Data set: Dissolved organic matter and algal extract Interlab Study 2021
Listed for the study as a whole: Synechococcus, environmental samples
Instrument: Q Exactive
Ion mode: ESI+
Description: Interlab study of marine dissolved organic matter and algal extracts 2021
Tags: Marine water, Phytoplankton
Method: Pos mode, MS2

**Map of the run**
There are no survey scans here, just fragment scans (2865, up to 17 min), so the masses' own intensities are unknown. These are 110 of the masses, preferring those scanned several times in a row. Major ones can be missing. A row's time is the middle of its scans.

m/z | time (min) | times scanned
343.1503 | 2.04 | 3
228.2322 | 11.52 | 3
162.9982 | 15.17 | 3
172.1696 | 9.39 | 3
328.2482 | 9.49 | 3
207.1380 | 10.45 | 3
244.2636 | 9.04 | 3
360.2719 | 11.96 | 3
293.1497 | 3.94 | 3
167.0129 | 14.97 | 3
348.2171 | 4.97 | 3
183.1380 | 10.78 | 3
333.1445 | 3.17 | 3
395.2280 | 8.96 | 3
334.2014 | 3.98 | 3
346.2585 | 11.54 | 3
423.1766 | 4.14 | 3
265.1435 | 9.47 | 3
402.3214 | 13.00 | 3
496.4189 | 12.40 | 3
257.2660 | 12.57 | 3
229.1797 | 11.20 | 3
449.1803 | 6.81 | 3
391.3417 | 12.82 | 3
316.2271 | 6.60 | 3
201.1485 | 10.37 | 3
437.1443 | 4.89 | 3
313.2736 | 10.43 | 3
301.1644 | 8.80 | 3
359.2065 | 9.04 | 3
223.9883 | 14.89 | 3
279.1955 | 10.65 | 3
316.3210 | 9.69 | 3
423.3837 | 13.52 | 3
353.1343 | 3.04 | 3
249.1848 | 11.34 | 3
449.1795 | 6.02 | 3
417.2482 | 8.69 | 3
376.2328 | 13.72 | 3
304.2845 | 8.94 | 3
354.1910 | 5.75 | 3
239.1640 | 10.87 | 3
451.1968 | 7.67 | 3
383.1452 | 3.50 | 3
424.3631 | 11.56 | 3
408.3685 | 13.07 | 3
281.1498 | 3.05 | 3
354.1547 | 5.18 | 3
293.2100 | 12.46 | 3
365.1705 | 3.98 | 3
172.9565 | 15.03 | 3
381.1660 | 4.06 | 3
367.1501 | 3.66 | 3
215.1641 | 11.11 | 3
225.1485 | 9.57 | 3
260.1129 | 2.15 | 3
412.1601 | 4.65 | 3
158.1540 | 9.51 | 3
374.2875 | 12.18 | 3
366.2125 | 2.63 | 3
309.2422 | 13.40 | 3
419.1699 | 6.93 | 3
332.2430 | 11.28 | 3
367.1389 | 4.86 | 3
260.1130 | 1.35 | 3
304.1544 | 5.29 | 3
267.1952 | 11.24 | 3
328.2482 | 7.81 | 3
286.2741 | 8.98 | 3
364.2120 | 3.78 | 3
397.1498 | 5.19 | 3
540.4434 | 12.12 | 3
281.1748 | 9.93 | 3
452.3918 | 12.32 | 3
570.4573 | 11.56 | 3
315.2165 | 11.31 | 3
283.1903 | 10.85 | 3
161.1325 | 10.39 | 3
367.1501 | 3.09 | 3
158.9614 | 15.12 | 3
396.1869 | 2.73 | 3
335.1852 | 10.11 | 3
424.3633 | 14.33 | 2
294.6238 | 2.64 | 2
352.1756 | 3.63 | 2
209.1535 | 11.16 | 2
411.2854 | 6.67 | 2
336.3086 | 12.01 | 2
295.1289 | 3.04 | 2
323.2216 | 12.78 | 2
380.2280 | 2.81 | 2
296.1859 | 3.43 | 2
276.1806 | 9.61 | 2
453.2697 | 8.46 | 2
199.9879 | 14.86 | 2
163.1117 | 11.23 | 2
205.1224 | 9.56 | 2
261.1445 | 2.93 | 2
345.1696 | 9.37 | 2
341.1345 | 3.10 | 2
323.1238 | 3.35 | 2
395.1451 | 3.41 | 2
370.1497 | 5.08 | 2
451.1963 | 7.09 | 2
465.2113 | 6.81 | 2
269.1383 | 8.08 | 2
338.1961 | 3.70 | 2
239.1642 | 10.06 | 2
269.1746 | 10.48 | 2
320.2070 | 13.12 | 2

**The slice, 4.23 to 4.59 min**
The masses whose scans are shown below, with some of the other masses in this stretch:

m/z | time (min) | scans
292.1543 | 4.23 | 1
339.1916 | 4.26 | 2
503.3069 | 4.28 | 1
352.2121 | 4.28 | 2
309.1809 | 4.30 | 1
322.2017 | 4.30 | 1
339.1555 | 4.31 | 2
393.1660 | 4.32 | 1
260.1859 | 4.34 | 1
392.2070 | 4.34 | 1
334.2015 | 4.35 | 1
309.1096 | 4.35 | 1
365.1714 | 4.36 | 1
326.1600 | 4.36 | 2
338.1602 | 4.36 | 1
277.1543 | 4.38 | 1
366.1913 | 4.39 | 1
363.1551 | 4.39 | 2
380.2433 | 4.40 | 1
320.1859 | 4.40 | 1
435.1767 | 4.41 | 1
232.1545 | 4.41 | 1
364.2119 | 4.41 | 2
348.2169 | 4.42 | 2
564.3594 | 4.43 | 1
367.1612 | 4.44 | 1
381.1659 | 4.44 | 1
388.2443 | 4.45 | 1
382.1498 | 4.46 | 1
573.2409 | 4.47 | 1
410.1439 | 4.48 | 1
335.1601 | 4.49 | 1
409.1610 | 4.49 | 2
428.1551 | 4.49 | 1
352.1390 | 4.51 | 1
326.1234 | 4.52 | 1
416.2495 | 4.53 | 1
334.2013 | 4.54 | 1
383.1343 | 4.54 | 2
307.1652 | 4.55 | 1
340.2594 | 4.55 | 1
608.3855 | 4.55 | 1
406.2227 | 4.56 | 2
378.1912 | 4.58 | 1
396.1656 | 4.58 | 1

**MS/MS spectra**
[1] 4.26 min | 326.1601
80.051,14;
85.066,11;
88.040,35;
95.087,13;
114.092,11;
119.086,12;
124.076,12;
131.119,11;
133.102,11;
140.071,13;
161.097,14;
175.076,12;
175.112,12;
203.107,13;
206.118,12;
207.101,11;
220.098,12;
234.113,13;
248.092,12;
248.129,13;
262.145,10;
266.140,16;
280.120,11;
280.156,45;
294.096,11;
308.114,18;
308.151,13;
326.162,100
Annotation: Likely formula C16H23NO6 ([M+H]+, ion C16H24NO6+). Confidence 0.92. Class: Carboxylic acids and derivatives.
Fragment ions:
80.051 C5H6N+
85.066 C5H9O+
88.040 C3H6NO2+
95.087 C7H11+
114.092 C6H12NO+
119.086 C9H11+
124.076 C7H10NO+
140.071 C7H10NO2+
161.097 C11H13O+
175.076 C11H11O2+
175.112 C12H15O+
203.107 C13H15O2+
206.118 C12H16NO2+
220.098 C12H14NO3+
234.113 C13H16NO3+
248.092 C13H14NO4+
248.129 C14H18NO3+
262.145 C15H20NO3+
266.140 C14H20NO4+
280.120 C14H18NO5+
280.156 C15H22NO4+
308.151 C16H22NO5+
326.162 precursor

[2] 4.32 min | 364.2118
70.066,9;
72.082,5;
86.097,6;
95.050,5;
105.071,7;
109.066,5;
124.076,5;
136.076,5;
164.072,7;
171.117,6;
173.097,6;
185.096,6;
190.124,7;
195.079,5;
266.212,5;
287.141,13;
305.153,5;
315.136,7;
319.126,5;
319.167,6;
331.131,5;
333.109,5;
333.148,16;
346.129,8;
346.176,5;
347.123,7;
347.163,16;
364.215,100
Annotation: Ion formula probably C20H30NO5+.

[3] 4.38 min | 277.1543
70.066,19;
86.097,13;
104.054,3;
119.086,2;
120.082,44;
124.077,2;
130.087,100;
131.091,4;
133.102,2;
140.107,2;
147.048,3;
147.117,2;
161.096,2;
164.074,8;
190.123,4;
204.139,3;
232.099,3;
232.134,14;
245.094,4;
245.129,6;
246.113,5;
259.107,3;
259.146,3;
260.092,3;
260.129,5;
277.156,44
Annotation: Likely formula C15H20N2O3 ([M+H]+, ion C15H21N2O3+). Confidence 0.96. Class: Carboxylic acids and derivatives.
Fragment ions:
70.066 C4H8N+
86.097 C5H12N+
120.082 C8H10N+
130.087 C6H12NO2+
190.123 C12H16NO+
232.134 C14H18NO2+
245.129 C14H17N2O2+
246.113 C14H16NO3+
260.129 C15H18NO3+
277.156 precursor

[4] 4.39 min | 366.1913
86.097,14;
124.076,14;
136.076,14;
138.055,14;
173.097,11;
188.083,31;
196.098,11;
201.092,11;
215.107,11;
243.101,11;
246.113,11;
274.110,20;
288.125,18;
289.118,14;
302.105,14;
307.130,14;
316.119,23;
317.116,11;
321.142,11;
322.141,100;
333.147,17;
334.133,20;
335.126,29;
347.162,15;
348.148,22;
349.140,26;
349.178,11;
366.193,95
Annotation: Ion formula probably C19H28NO6+.

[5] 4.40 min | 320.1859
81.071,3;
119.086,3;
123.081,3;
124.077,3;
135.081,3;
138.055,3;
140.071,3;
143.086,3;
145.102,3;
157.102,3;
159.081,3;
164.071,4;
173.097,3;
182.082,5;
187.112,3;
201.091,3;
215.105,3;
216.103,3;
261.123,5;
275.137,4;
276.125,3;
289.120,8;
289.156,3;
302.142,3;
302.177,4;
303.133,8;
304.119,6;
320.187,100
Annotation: Ion formula probably C18H26NO4+. Confidence 0.65.
Fragment ions:
81.071 C6H9+
119.086 C9H11+
124.077 C7H10NO+
138.055 C7H8NO2+
140.071 C7H10NO2+
143.086 C11H11+
157.102 C12H13+
159.081 C11H11O+
164.071 C9H10NO2+
173.097 C12H13O+
182.082 C9H12NO3+
187.112 C13H15O+
201.091 C13H13O2+
216.103 C13H14NO2+
276.125 C15H18NO4+
302.177 C18H24NO3+
320.187 precursor

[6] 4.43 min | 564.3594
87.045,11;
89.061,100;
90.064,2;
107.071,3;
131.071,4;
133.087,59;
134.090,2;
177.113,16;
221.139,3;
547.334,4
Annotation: Level 2: dodecaethylene glycol | C24H50O13 | [M+NH4]+ | OCCOCCOCCOCCOCCOCCOCCOCCOCCOCCOCCOCCO.
Fragment ions:
87.045 C4H7O2+
89.061 C4H9O2+ (*CCOCCO)
131.071 C6H11O3+
177.113 C8H17O4+ (*CCOCCOCCOCCO)
221.139 C10H21O5+ (*CCOCCOCCOCCOCCO)

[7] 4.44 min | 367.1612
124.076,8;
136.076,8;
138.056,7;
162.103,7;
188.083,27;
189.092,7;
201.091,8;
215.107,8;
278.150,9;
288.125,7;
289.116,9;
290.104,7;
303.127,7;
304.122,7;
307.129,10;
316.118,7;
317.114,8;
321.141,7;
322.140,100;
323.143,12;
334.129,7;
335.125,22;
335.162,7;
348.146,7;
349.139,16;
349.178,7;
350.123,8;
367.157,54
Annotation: By mass alone: 162.103 C9H12N3+, 138.056 C7H8NO2+, 136.076 C8H10NO+, 124.076 C7H10NO+. No formula scored well. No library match.

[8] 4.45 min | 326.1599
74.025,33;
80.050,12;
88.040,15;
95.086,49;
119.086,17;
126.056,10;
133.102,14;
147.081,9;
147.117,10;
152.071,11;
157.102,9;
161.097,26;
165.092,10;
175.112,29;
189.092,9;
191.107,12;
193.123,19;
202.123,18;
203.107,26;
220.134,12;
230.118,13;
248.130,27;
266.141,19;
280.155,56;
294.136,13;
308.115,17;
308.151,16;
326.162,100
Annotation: Likely formula C16H23NO6 ([M+H]+, ion C16H24NO6+). Confidence 0.95.
Fragment ions:
74.025 C2H4NO2+
80.050 C5H6N+
88.040 C3H6NO2+
95.086 C7H11+
119.086 C9H11+
126.056 C6H8NO2+
147.081 C10H11O+
147.117 C11H15+
152.071 C8H10NO2+
157.102 C12H13+
161.097 C11H13O+
165.092 C10H13O2+
175.112 C12H15O+
189.092 C12H13O2+
191.107 C12H15O2+
193.123 C12H17O2+
202.123 C13H16NO+
203.107 C13H15O2+
248.130 C14H18NO3+
266.141 C14H20NO4+
280.155 C15H22NO4+
294.136 C15H20NO5+
308.151 C16H22NO5+
326.162 precursor
Structure candidates for C16H23NO6 [M+H]+, most likely first:
COC(=O)C(C)C=CC=C(C)C1CNC(C(=O)O)C1CC(=O)O (in silico), p=8%
CC(=CC=CC(C)(C)C(=O)O)C1CNC(C(=O)O)C1CC(=O)O, p=4%
COC(=O)C1NCC(C(C)=CC=CC(C)C(=O)O)C1CC(=O)O (in silico), p=3%
COC(=O)CC1C(C(C)=CC=CC(C)C(=O)O)CNC1C(=O)O (in silico), p=3%
none of these, p=82%

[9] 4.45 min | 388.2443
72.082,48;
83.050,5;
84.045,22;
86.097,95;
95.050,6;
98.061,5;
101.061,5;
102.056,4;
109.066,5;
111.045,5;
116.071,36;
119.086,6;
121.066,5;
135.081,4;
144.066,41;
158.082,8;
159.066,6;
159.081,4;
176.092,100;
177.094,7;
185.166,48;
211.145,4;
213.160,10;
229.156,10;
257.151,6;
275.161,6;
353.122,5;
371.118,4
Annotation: Likely formula C18H33N3O6 ([M+H]+, ion C18H34N3O6+). Confidence 0.96. Class: Polypeptides.
Fragment ions:
72.082 C4H10N+
83.050 C5H7O+
84.045 C4H6NO+
86.097 C5H12N+
95.050 C6H7O+
98.061 C5H8NO+
101.061 C5H9O2+
102.056 C4H8NO2+
109.066 C7H9O+
111.045 C6H7O2+
116.071 C5H10NO2+
119.086 C9H11+
121.066 C8H9O+
144.066 C6H10NO3+
158.082 C7H12NO3+
159.066 C7H11O4+
159.081 C11H11O+
176.092 C7H14NO4+
185.166 C10H21N2O+
211.145 C11H19N2O2+
213.160 C11H21N2O2+
229.156 C11H21N2O3+
257.151 C12H21N2O4+

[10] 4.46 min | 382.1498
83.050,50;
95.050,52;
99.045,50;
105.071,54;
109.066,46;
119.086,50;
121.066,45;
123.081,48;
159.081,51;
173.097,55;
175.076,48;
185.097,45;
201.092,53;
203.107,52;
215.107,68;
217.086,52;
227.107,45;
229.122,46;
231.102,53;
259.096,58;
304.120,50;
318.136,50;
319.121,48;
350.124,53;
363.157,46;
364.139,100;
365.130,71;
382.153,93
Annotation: Composition C18H24NO8+; not identified further. Confidence 1.00.
Fragment ions:
83.050 C5H7O+
95.050 C6H7O+
99.045 C5H7O2+
105.071 C8H9+
109.066 C7H9O+
119.086 C9H11+
121.066 C8H9O+
159.081 C11H11O+
173.097 C12H13O+
175.076 C11H11O2+
185.097 C13H13O+
201.092 C13H13O2+
203.107 C13H15O2+
215.107 C14H15O2+
227.107 C15H15O2+
304.120 C16H18NO5+
318.136 C17H20NO5+
319.121 C17H19O6+
382.153 precursor

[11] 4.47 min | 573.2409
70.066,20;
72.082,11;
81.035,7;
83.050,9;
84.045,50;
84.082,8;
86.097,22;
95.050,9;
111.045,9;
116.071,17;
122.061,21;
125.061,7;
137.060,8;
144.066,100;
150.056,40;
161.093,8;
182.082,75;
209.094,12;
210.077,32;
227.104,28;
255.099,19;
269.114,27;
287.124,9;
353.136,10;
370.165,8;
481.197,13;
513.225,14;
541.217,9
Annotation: Likely formula C24H36N4O12 ([M+H]+, ion C24H37N4O12+). Confidence 0.87. Class: Carboxylic acids and derivatives.
Fragment ions:
70.066 C4H8N+
72.082 C4H10N+
81.035 C5H5O+
83.050 C5H7O+
84.045 C4H6NO+
84.082 C5H10N+
86.097 C5H12N+
95.050 C6H7O+
111.045 C6H7O2+
116.071 C5H10NO2+
122.061 C7H8NO+
125.061 C7H9O2+
137.060 C8H9O2+
144.066 C6H10NO3+
150.056 C8H8NO2+
161.093 C6H13N2O3+
182.082 C9H12NO3+
209.094 C10H13N2O3+
210.077 C10H12NO4+
227.104 C10H15N2O4+
255.099 C11H15N2O5+
269.114 C12H17N2O5+
353.136 C16H21N2O7+
481.197 C21H29N4O9+
541.217 C23H33N4O11+

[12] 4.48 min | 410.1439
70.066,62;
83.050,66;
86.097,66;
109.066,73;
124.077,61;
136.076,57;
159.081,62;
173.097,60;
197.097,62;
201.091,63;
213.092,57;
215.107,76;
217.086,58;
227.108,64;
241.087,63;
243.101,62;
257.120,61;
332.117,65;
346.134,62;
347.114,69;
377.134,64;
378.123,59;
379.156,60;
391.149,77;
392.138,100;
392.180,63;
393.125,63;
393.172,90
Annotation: Ion formula probably C19H24NO9+. Another ion of the same compound would help confirm this. Confidence 0.76.
Fragment ions:
70.066 C4H8N+
83.050 C5H7O+
86.097 C5H12N+
109.066 C7H9O+
124.077 C7H10NO+
136.076 C8H10NO+
159.081 C11H11O+
173.097 C12H13O+
197.097 C14H13O+
201.091 C13H13O2+
213.092 C14H13O2+
227.108 C15H15O2+
241.087 C15H13O3+
257.120 C16H17O3+
392.138 C19H22NO8+

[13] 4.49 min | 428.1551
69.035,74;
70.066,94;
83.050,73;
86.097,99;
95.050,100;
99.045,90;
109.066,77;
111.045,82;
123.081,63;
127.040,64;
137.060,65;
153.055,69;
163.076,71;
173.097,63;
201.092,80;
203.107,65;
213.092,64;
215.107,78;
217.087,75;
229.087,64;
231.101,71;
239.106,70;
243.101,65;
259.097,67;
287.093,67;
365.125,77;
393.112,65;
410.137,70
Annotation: Ion formula probably C19H26NO10+. Confidence 0.81.
Fragment ions:
69.035 C4H5O+
83.050 C5H7O+
95.050 C6H7O+
99.045 C5H7O2+
109.066 C7H9O+
111.045 C6H7O2+
127.040 C6H7O3+
137.060 C8H9O2+
153.055 C8H9O3+
163.076 C10H11O2+
173.097 C12H13O+
201.092 C13H13O2+
203.107 C13H15O2+
213.092 C14H13O2+
217.087 C13H13O3+
229.087 C14H13O3+
287.093 C16H15O5+
365.125 C18H21O8+

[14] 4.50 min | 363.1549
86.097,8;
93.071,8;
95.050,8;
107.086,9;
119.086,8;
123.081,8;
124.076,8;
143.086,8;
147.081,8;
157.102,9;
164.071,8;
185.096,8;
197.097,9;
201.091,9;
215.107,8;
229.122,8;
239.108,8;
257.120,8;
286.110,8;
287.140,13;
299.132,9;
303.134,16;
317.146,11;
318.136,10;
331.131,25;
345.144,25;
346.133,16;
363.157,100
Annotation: Ion formula probably C18H23N2O6+. This spectrum alone may not be enough to confirm it. Confidence 0.58.
Fragment ions:
86.097 C5H12N+
93.071 C7H9+
95.050 C6H7O+
107.086 C8H11+
119.086 C9H11+
124.076 C7H10NO+
143.086 C11H11+
147.081 C10H11O+
157.102 C12H13+
164.071 C9H10NO2+
185.096 C13H13O+
197.097 C14H13O+
239.108 C16H15O2+
286.110 C16H16NO4+
287.140 C16H19N2O3+
318.136 C17H20NO5+
331.131 C17H19N2O5+
363.157 precursor

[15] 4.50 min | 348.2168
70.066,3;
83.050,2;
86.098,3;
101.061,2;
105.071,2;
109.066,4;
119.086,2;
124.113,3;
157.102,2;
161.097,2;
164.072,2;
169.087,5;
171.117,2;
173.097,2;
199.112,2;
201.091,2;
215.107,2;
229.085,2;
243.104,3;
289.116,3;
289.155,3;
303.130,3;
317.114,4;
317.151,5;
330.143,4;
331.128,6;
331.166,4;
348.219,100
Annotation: Composition C20H30NO4+; not identified further. Confidence 0.99.
Fragment ions:
83.050 C5H7O+
101.061 C5H9O2+
105.071 C8H9+
109.066 C7H9O+
119.086 C9H11+
157.102 C12H13+
161.097 C11H13O+
164.072 C9H10NO2+
169.087 C9H13O3+
171.117 C13H15+
173.097 C12H13O+
201.091 C13H13O2+
215.107 C14H15O2+
348.219 precursor

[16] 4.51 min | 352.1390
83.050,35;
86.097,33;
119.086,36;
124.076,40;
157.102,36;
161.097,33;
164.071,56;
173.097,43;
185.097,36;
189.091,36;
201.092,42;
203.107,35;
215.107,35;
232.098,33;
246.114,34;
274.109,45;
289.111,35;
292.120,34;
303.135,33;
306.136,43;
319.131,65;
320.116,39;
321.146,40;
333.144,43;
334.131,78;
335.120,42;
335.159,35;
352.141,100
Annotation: Composition C17H22NO7+; not identified further. Confidence 0.96.
Fragment ions:
83.050 C5H7O+
86.097 C5H12N+
119.086 C9H11+
124.076 C7H10NO+
157.102 C12H13+
161.097 C11H13O+
164.071 C9H10NO2+
173.097 C12H13O+
185.097 C13H13O+
189.091 C12H13O2+
201.092 C13H13O2+
232.098 C13H14NO3+
246.114 C14H16NO3+
274.109 C15H16NO4+
292.120 C15H18NO5+
306.136 C16H20NO5+
334.131 C17H20NO6+
352.141 precursor

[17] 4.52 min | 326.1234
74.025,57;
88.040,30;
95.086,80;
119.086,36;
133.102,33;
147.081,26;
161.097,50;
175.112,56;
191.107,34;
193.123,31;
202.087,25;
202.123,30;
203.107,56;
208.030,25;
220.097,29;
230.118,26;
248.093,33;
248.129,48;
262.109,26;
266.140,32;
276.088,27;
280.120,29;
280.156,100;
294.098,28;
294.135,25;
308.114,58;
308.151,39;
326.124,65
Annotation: Ion formula probably C15H20NO7+. Confidence 0.75.
Fragment ions:
74.025 C2H4NO2+
88.040 C3H6NO2+
95.086 C7H11+
119.086 C9H11+
147.081 C10H11O+
161.097 C11H13O+
175.112 C12H15O+
191.107 C12H15O2+
193.123 C12H17O2+
202.087 C12H12NO2+
202.123 C13H16NO+
203.107 C13H15O2+
220.097 C12H14NO3+
248.093 C13H14NO4+
248.129 C14H18NO3+
262.109 C14H16NO4+
276.088 C14H14NO5+
280.120 C14H18NO5+
294.098 C14H16NO6+
308.114 C15H18NO6+
326.124 precursor

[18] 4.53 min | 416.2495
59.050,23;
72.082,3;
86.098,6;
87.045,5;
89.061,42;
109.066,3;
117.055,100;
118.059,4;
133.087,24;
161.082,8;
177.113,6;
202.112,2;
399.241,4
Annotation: Tentatively COC(=O)COCCOCCOCCOCCOCCOCCOCCO (C17H34O10, [M+NH4]+). Confidence 0.69. Class: Carboxylic acids and derivatives.
Fragment ions:
59.050 C3H7O+
87.045 C4H7O2+
89.061 C4H9O2+
117.055 C5H9O3+
161.082 C7H13O4+
177.113 C8H17O4+
Structure candidates for C17H34O10 [M+NH4]+, most likely first:
COC(=O)COCCOCCOCCOCCOCCOCCOCCO, p=69%
O=C(O)CCOCCOCCOCCOCCOCCOCCOCCO, p=4%
none of these, p=27%

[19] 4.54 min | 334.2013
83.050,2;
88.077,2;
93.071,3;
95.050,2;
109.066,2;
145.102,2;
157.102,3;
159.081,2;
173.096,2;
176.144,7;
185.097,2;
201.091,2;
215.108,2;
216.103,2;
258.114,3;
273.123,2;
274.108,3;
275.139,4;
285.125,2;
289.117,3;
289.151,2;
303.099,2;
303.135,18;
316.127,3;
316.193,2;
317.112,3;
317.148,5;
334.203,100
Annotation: Ion formula probably C19H28NO4+.

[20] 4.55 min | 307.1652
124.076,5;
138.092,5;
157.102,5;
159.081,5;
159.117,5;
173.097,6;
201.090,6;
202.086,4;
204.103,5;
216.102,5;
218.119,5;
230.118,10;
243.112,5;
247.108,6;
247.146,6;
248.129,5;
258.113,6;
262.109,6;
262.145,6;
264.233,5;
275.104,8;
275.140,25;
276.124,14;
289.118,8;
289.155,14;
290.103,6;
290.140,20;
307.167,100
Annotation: Composition C16H23N2O4+; not identified further. Confidence 0.97.
Fragment ions:
124.076 C7H10NO+
138.092 C8H12NO+
157.102 C12H13+
159.081 C11H11O+
159.117 C12H15+
173.097 C12H13O+
204.103 C12H14NO2+
218.119 C13H16NO2+
230.118 C14H16NO2+
247.146 C14H19N2O2+
248.129 C14H18NO3+
262.109 C14H16NO4+
262.145 C15H20NO3+
275.140 C15H19N2O3+
276.124 C15H18NO4+
290.140 C16H20NO4+
307.167 precursor

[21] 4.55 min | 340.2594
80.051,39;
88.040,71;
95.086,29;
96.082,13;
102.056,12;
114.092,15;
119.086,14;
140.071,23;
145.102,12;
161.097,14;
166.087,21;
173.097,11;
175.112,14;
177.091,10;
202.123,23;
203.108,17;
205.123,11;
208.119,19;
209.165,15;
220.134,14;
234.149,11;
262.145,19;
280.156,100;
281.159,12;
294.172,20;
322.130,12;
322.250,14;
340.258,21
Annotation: Ion formula probably C18H34N3O3+. This spectrum alone may not be enough to confirm it. Confidence 0.73.
Fragment ions:
80.051 C5H6N+
88.040 C3H6NO2+
95.086 C7H11+
96.082 C6H10N+
102.056 C4H8NO2+
114.092 C6H12NO+
119.086 C9H11+
140.071 C7H10NO2+
161.097 C11H13O+
166.087 C9H12NO2+
173.097 C12H13O+
175.112 C12H15O+
177.091 C11H13O2+
209.165 C12H21N2O+
340.258 precursor
Structure candidates for C18H33N3O3 [M+H]+, most likely first:
O=C1CCCCCNC(=O)CCCCCNC(=O)CCCCCN1, p=38%
none of these, p=62%

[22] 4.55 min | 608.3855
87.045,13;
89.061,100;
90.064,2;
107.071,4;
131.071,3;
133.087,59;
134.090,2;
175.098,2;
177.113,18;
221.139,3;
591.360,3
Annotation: Formula C26H54O14, ion [M+NH4]+. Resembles HO-PEG13-OH (C(COCCOCCOCCOCCOCCOCCOCCOCCOCCO)OCCOCCOCCO) but not peak for peak; possibly an isomer.
Fragment ions:
87.045 C4H7O2+
89.061 C4H9O2+
177.113 C8H17O4+
221.139 C10H21O5+

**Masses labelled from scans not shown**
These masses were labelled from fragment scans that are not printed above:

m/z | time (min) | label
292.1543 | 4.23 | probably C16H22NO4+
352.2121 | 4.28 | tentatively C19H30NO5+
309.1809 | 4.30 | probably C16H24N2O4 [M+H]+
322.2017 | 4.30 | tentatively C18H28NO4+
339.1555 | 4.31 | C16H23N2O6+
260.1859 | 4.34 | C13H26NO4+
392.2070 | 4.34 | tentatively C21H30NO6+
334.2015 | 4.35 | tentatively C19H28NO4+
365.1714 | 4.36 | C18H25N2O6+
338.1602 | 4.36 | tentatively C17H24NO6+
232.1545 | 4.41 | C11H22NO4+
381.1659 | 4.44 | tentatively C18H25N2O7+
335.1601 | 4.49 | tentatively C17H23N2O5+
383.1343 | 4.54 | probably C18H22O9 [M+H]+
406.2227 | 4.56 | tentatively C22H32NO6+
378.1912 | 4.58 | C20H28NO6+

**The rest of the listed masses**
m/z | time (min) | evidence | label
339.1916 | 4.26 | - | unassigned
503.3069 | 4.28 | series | probably an ethoxylated polymer, in a series 44.026 Da apart in neutral mass
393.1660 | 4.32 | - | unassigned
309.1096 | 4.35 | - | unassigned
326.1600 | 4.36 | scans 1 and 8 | probably C16H23NO6 [M+H]+
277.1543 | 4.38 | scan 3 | probably C15H20N2O3 [M+H]+
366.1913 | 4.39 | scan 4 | tentatively C19H28NO6+
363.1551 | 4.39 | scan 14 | tentatively C18H23N2O6+
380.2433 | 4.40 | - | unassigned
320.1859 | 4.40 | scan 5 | tentatively C18H26NO4+
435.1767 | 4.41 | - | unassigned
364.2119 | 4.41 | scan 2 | tentatively C20H30NO5+
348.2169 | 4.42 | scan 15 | C20H30NO4+
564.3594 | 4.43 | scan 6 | putatively dodecaethylene glycol, C24H50O13 [M+NH4]+, usually a lab contaminant
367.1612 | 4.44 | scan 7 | unassigned
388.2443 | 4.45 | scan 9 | probably C18H33N3O6 [M+H]+
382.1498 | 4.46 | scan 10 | C18H24NO8+
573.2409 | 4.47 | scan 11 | probably C24H36N4O12 [M+H]+
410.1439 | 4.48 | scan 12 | tentatively C19H24NO9+
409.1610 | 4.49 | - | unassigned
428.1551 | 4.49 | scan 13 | tentatively C19H26NO10+
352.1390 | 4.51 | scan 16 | C17H22NO7+
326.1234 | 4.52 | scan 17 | tentatively C15H20NO7+
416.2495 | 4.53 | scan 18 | tentatively COC(=O)COCCOCCOCCOCCOCCOCCOCCO, C17H34O10 [M+NH4]+, usually a lab contaminant
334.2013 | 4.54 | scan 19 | tentatively C19H28NO4+
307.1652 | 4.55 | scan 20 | C16H23N2O4+
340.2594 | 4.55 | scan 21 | tentatively C18H34N3O3+
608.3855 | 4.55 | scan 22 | tentatively HO-PEG13-OH or an isomer, C26H54O14 [M+NH4]+, usually a lab contaminant
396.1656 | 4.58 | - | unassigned